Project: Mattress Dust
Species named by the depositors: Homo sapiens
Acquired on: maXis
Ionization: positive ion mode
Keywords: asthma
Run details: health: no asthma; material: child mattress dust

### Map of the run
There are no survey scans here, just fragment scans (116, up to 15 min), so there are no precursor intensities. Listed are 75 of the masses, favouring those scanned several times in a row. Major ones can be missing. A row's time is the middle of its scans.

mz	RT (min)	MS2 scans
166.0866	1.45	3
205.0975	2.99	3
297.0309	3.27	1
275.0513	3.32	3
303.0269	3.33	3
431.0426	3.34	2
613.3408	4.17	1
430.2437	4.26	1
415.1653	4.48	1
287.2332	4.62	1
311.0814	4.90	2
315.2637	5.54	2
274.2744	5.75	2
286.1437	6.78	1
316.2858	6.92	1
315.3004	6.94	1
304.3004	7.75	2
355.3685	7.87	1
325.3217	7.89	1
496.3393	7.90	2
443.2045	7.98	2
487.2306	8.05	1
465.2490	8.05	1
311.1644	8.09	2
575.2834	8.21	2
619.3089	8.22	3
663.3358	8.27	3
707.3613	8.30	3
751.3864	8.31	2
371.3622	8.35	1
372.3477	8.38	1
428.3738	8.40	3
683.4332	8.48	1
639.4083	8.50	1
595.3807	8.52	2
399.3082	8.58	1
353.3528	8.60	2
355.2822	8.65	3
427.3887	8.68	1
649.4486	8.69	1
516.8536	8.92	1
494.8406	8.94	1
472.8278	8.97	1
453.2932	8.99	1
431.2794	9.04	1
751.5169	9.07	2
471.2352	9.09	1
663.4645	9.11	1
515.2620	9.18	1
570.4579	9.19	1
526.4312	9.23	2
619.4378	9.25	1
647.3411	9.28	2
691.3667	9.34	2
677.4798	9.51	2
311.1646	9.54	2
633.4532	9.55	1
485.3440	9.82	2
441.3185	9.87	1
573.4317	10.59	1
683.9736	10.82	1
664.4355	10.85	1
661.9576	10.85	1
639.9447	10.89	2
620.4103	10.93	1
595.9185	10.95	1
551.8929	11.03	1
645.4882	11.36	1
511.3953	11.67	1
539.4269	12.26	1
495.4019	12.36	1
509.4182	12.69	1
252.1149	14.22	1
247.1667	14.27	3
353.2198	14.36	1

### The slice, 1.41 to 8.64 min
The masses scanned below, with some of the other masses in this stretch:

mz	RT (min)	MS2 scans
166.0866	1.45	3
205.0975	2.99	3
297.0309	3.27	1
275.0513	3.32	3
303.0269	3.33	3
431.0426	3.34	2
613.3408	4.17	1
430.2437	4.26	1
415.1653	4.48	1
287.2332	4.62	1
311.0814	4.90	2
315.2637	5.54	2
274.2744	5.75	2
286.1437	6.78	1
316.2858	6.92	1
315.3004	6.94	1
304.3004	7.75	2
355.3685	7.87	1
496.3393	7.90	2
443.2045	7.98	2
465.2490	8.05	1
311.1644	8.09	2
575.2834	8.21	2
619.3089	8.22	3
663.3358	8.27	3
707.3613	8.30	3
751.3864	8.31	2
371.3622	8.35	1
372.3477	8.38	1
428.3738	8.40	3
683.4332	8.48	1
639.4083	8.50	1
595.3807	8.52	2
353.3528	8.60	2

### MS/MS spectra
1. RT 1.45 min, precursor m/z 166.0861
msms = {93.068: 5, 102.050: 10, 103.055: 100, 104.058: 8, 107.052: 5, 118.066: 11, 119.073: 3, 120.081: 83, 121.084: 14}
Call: [M+H]+ of C9H11NO2; best candidate, uncertain: Phenylalanine, NC(Cc1ccccc1)C(=O)O. (p = 0.66).
Annotated peaks:
- 93.068 C7H9+
- 103.055 C8H7+
- 118.066 C8H8N+
- 120.081 C8H10N+
Candidates for C9H11NO2 [M+H]+, with the chance of each:
- Phenylalanine, NC(Cc1ccccc1)C(=O)O: 66%
- something else: 34%

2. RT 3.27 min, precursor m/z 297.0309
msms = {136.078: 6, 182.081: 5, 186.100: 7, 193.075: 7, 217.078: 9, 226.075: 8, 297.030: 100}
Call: Tentative composition C13H10N2NaO3S+. A better scan would help confirm this.

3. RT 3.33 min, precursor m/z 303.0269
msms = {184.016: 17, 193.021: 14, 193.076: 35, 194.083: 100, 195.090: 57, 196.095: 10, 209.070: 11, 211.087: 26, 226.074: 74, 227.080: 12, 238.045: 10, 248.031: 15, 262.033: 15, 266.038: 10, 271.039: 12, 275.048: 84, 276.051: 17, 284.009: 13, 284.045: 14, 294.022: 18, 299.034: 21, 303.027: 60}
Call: Probably not a sample metabolite as such: calcium adduct ion, CaC10H12N2O5Na+. (p = 0.53)

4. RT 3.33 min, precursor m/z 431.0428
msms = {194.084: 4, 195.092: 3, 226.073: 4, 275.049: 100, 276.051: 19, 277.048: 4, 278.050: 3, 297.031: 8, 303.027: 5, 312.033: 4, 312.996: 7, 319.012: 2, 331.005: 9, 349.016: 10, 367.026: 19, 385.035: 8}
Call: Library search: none. Formula candidates: C17H17Cl2N2O7+, score 0.18; C16H20BrN2O7+, score 0.12; C12H19N2O11S2+, score 0.09. Neutral losses: CH2O2 + H2O to 367.026.

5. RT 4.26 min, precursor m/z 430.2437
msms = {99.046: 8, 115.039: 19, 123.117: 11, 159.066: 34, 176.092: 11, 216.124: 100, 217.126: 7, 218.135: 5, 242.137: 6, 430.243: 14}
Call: [M+H]+ of C21H35NO8, probably COC(=O)CCC(=O)OCCN1C(C)(C)CC(OC(=O)CCC(=O)OC)CC1(C)C. (p = 0.78). Class: Carboxylic acids and derivatives.
Annotated peaks:
- 99.046 C5H7O2+
- 115.039 C5H7O3+ from *C(=O)CCC(=O)OC
- 123.117 C9H15+
- 159.066 C7H11O4+ from *CCOC(=O)CCC(=O)OC
- 176.092 C7H14NO4+
- 216.124 C10H18NO4+
- 242.137 C12H20NO4+
- 430.243 C21H36NO8+ precursor
Candidates for C21H35NO8 [M+H]+, with the chance of each:
- COC(=O)CCC(=O)OCCN1C(C)(C)CC(OC(=O)CCC(=O)OC)CC1(C)C: 78%
- something else: 22%

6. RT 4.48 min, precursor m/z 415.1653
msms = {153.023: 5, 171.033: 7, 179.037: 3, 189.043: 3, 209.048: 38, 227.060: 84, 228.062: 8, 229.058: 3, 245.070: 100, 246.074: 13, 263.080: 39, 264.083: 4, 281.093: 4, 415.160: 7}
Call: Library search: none. Formula candidates: C17H27N4O6S+, score 0.09.

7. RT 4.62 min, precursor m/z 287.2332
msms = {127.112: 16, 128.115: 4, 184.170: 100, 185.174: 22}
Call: [M+H]+ of C15H30N2O3, probably carboxymethyl-dimethyl-[3-(octanoylamino)propyl]azanium, CCCCCCCC(=O)NCCC[N+](C)(C)CC(=O)[O-]. (p = 0.82).
Annotated peaks:
- 127.112 C8H15O+ from *C(=O)CCCCCCC
- 184.170 C11H22NO+ from *CCCNC(=O)CCCCCCC
Candidates for C15H30N2O3 [M+H]+, with the chance of each:
- carboxymethyl-dimethyl-[3-(octanoylamino)propyl]azanium, CCCCCCCC(=O)NCCC[N+](C)(C)CC(=O)[O-]: 82%
- something else: 18%

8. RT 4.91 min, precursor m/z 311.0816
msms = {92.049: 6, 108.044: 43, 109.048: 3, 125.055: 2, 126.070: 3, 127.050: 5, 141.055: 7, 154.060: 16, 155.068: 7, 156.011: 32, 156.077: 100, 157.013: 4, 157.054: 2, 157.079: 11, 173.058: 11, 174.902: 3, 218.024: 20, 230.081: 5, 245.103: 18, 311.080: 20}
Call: [M+H]+ of C12H14N4O4S, probably Sulfadimethoxine, COc1cc(NS(=O)(=O)c2ccc(N)cc2)nc(OC)n1. (p = 0.78). Class: Benzene and substituted derivatives.
Annotated peaks:
- 92.049 C6H6N+ from *c1ccc(N)cc1
- 108.044 C6H6NO+
- 127.050 C5H7N2O2+
- 141.055 C7H9O3+
- 154.060 C6H8N3O2+ from *Nc1cc(OC)nc(OC)n1
- 156.011 C6H6NO2S+ from *S(=O)(=O)c1ccc(N)cc1
- 156.077 C6H10N3O2+ from *Nc1cc(OC)nc(OC)n1
- 218.024 C6H8N3O4S+ from *S(=O)(=O)Nc1cc(OC)nc(OC)n1
- 245.103 C12H13N4O2+
- 311.080 C12H15N4O4S+ precursor
Candidates for C12H14N4O4S [M+H]+, with the chance of each:
- Sulfadimethoxine, COc1cc(NS(=O)(=O)c2ccc(N)cc2)nc(OC)n1: 78%
- sulphamoprine, COc1cc(OC)nc(NS(=O)(=O)c2ccc(N)cc2)n1: 9%
- Sulfadoxine, COc1ncnc(NS(=O)(=O)c2ccc(N)cc2)c1OC: 5%
- something else: 8%

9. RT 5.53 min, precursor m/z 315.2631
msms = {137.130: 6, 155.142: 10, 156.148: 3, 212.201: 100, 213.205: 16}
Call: [M+H]+ of C17H34N2O3; best candidate, uncertain: 2-[3-(decanoylamino)propyl-dimethylazaniumyl]acetate, CCCCCCCCCC(=O)NCCC[N+](C)(C)CC(=O)[O-]. (p = 0.54).
Annotated peaks:
- 155.142 C10H19O+
- 212.201 C13H26NO+
Candidates for C17H34N2O3 [M+H]+, with the chance of each:
- 2-[3-(decanoylamino)propyl-dimethylazaniumyl]acetate, CCCCCCCCCC(=O)NCCC[N+](C)(C)CC(=O)[O-]: 54%
- something else: 46%

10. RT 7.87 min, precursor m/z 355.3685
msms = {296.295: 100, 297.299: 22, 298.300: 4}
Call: [M]+ of C22H47N2O; a weak lead is 3-(hexadecanoylamino)propyl-trimethylazanium, CCCCCCCCCCCCCCCC(=O)NCCC[N+](C)(C)C or something close to it. (p = 0.50).
Annotated peaks:
- 296.295 C19H38NO+

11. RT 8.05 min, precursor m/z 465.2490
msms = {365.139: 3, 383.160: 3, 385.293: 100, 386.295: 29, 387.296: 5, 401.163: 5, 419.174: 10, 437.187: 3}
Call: [M+Na]+ of C20H42O8S; a weak lead is CCCCCCCCCCCCOCCOCCOCCOCCOS(=O)(=O)O or something close to it. (p = 0.66).
Annotated peaks:
- 385.293 C20H42NaO5+

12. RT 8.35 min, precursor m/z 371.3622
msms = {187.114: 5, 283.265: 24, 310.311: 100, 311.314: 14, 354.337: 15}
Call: C22H47N2O2+; most likely C22H46N2O2 as [M+H]+. No structure assigned. (p = 0.99).
Annotated peaks:
- 283.265 C18H35O2+
- 310.311 C20H40NO+
- 354.337 C22H44NO2+

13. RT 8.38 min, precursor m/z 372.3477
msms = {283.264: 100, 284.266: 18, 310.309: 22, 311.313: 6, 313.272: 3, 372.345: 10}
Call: C22H46NO3+; most likely C22H45NO3 as [M+H]+. No structure assigned. (p = 0.82).
Annotated peaks:
- 283.264 C18H35O2+
- 310.309 C20H40NO+
- 372.345 C22H46NO3+ precursor
Candidates for C22H46NO3 [M]+, with the chance of each:
- 2-hexadecanoyloxyethyl-(2-hydroxyethyl)-dimethylazanium, CCCCCCCCCCCCCCCC(=O)OCC[N+](C)(C)CCO: 11%
- something else: 89%

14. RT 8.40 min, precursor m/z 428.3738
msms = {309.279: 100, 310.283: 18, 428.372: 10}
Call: [M]+ of C25H50NO4; a weak lead is CCCCCCCCC=CCCCCCCCC(=O)OCC[N+](C)(CCO)CCO or something close to it. (p = 0.59).
Annotated peaks:
- 309.279 C20H37O2+
- 428.372 C25H50NO4+ precursor

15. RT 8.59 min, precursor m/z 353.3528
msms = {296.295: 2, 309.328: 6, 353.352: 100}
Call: Ion formula C22H45N2O+; adduct and structure open. A better scan would help confirm this. (p = 0.96).
Annotated peaks:
- 296.295 C19H38NO+
- 309.328 C20H41N2+
- 353.352 C22H45N2O+ precursor

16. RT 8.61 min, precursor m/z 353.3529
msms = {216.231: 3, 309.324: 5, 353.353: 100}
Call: Tentative composition C22H45N2O+. (p = 0.79).
Annotated peaks:
- 216.231 C13H30NO+
- 309.324 C20H41N2+
- 353.353 C22H45N2O+ precursor

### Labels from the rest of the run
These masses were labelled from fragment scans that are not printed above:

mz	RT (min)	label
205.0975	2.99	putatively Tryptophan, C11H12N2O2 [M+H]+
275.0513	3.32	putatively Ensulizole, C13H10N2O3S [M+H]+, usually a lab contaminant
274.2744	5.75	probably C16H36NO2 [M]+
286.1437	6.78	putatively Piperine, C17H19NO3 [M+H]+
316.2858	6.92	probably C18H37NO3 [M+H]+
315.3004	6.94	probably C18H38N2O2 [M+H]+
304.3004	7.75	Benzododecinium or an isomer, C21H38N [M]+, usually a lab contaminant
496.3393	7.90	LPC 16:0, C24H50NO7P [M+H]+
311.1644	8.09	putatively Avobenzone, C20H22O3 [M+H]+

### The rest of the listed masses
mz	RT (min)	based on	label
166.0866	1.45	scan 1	tentatively Phenylalanine, C9H11NO2 [M+H]+
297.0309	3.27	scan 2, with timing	probably [M+Na]+ of the molecule that gives 275.0513 (putatively Ensulizole), usually a lab contaminant
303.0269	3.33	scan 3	probably a calcium adduct ion
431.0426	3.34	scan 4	unassigned
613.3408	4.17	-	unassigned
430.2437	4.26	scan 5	likely COC(=O)CCC(=O)OCCN1C(C)(C)CC(OC(=O)CCC(=O)OC)CC1(C)C, C21H35NO8 [M+H]+, usually a lab contaminant
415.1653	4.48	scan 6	unassigned
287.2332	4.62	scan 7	likely carboxymethyl-dimethyl-[3-(octanoylamino)propyl]azanium, C15H30N2O3 [M+H]+, usually a lab contaminant
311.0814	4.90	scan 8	likely Sulfadimethoxine, C12H14N4O4S [M+H]+, often an added standard
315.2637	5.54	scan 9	tentatively 2-[3-(decanoylamino)propyl-dimethylazaniumyl]acetate, C17H34N2O3 [M+H]+, usually a lab contaminant
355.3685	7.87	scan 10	tentatively 3-(hexadecanoylamino)propyl-trimethylazanium or an isomer, C22H47N2O [M]+, usually a lab contaminant
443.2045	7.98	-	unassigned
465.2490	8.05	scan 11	tentatively CCCCCCCCCCCCOCCOCCOCCOCCOS(=O)(=O)O or an isomer, C20H42O8S [M+Na]+, usually a lab contaminant
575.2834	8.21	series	probably an ethoxylated polymer, in a series with steps of C2H4O
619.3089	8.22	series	probably an ethoxylated polymer, in a series with steps of C2H4O
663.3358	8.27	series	probably an ethoxylated polymer, in a series with steps of C2H4O
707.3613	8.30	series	probably an ethoxylated polymer, in a series with steps of C2H4O
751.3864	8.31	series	probably an ethoxylated polymer, in a series with steps of C2H4O
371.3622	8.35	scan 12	probably C22H46N2O2 [M+H]+
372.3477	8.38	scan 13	probably C22H45NO3 [M+H]+
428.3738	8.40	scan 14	tentatively CCCCCCCCC=CCCCCCCCC(=O)OCC[N+](C)(CCO)CCO or an isomer, C25H50NO4 [M]+, usually a lab contaminant
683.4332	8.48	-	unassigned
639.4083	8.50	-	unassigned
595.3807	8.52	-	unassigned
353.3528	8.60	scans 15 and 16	probably C22H45N2O+

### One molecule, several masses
- At 3.32 min, 2 masses probably come from one molecule, putatively Ensulizole (C13H10N2O3S), usually a lab contaminant: 275.0513 [M+H]+ and 297.0309 [M+Na]+.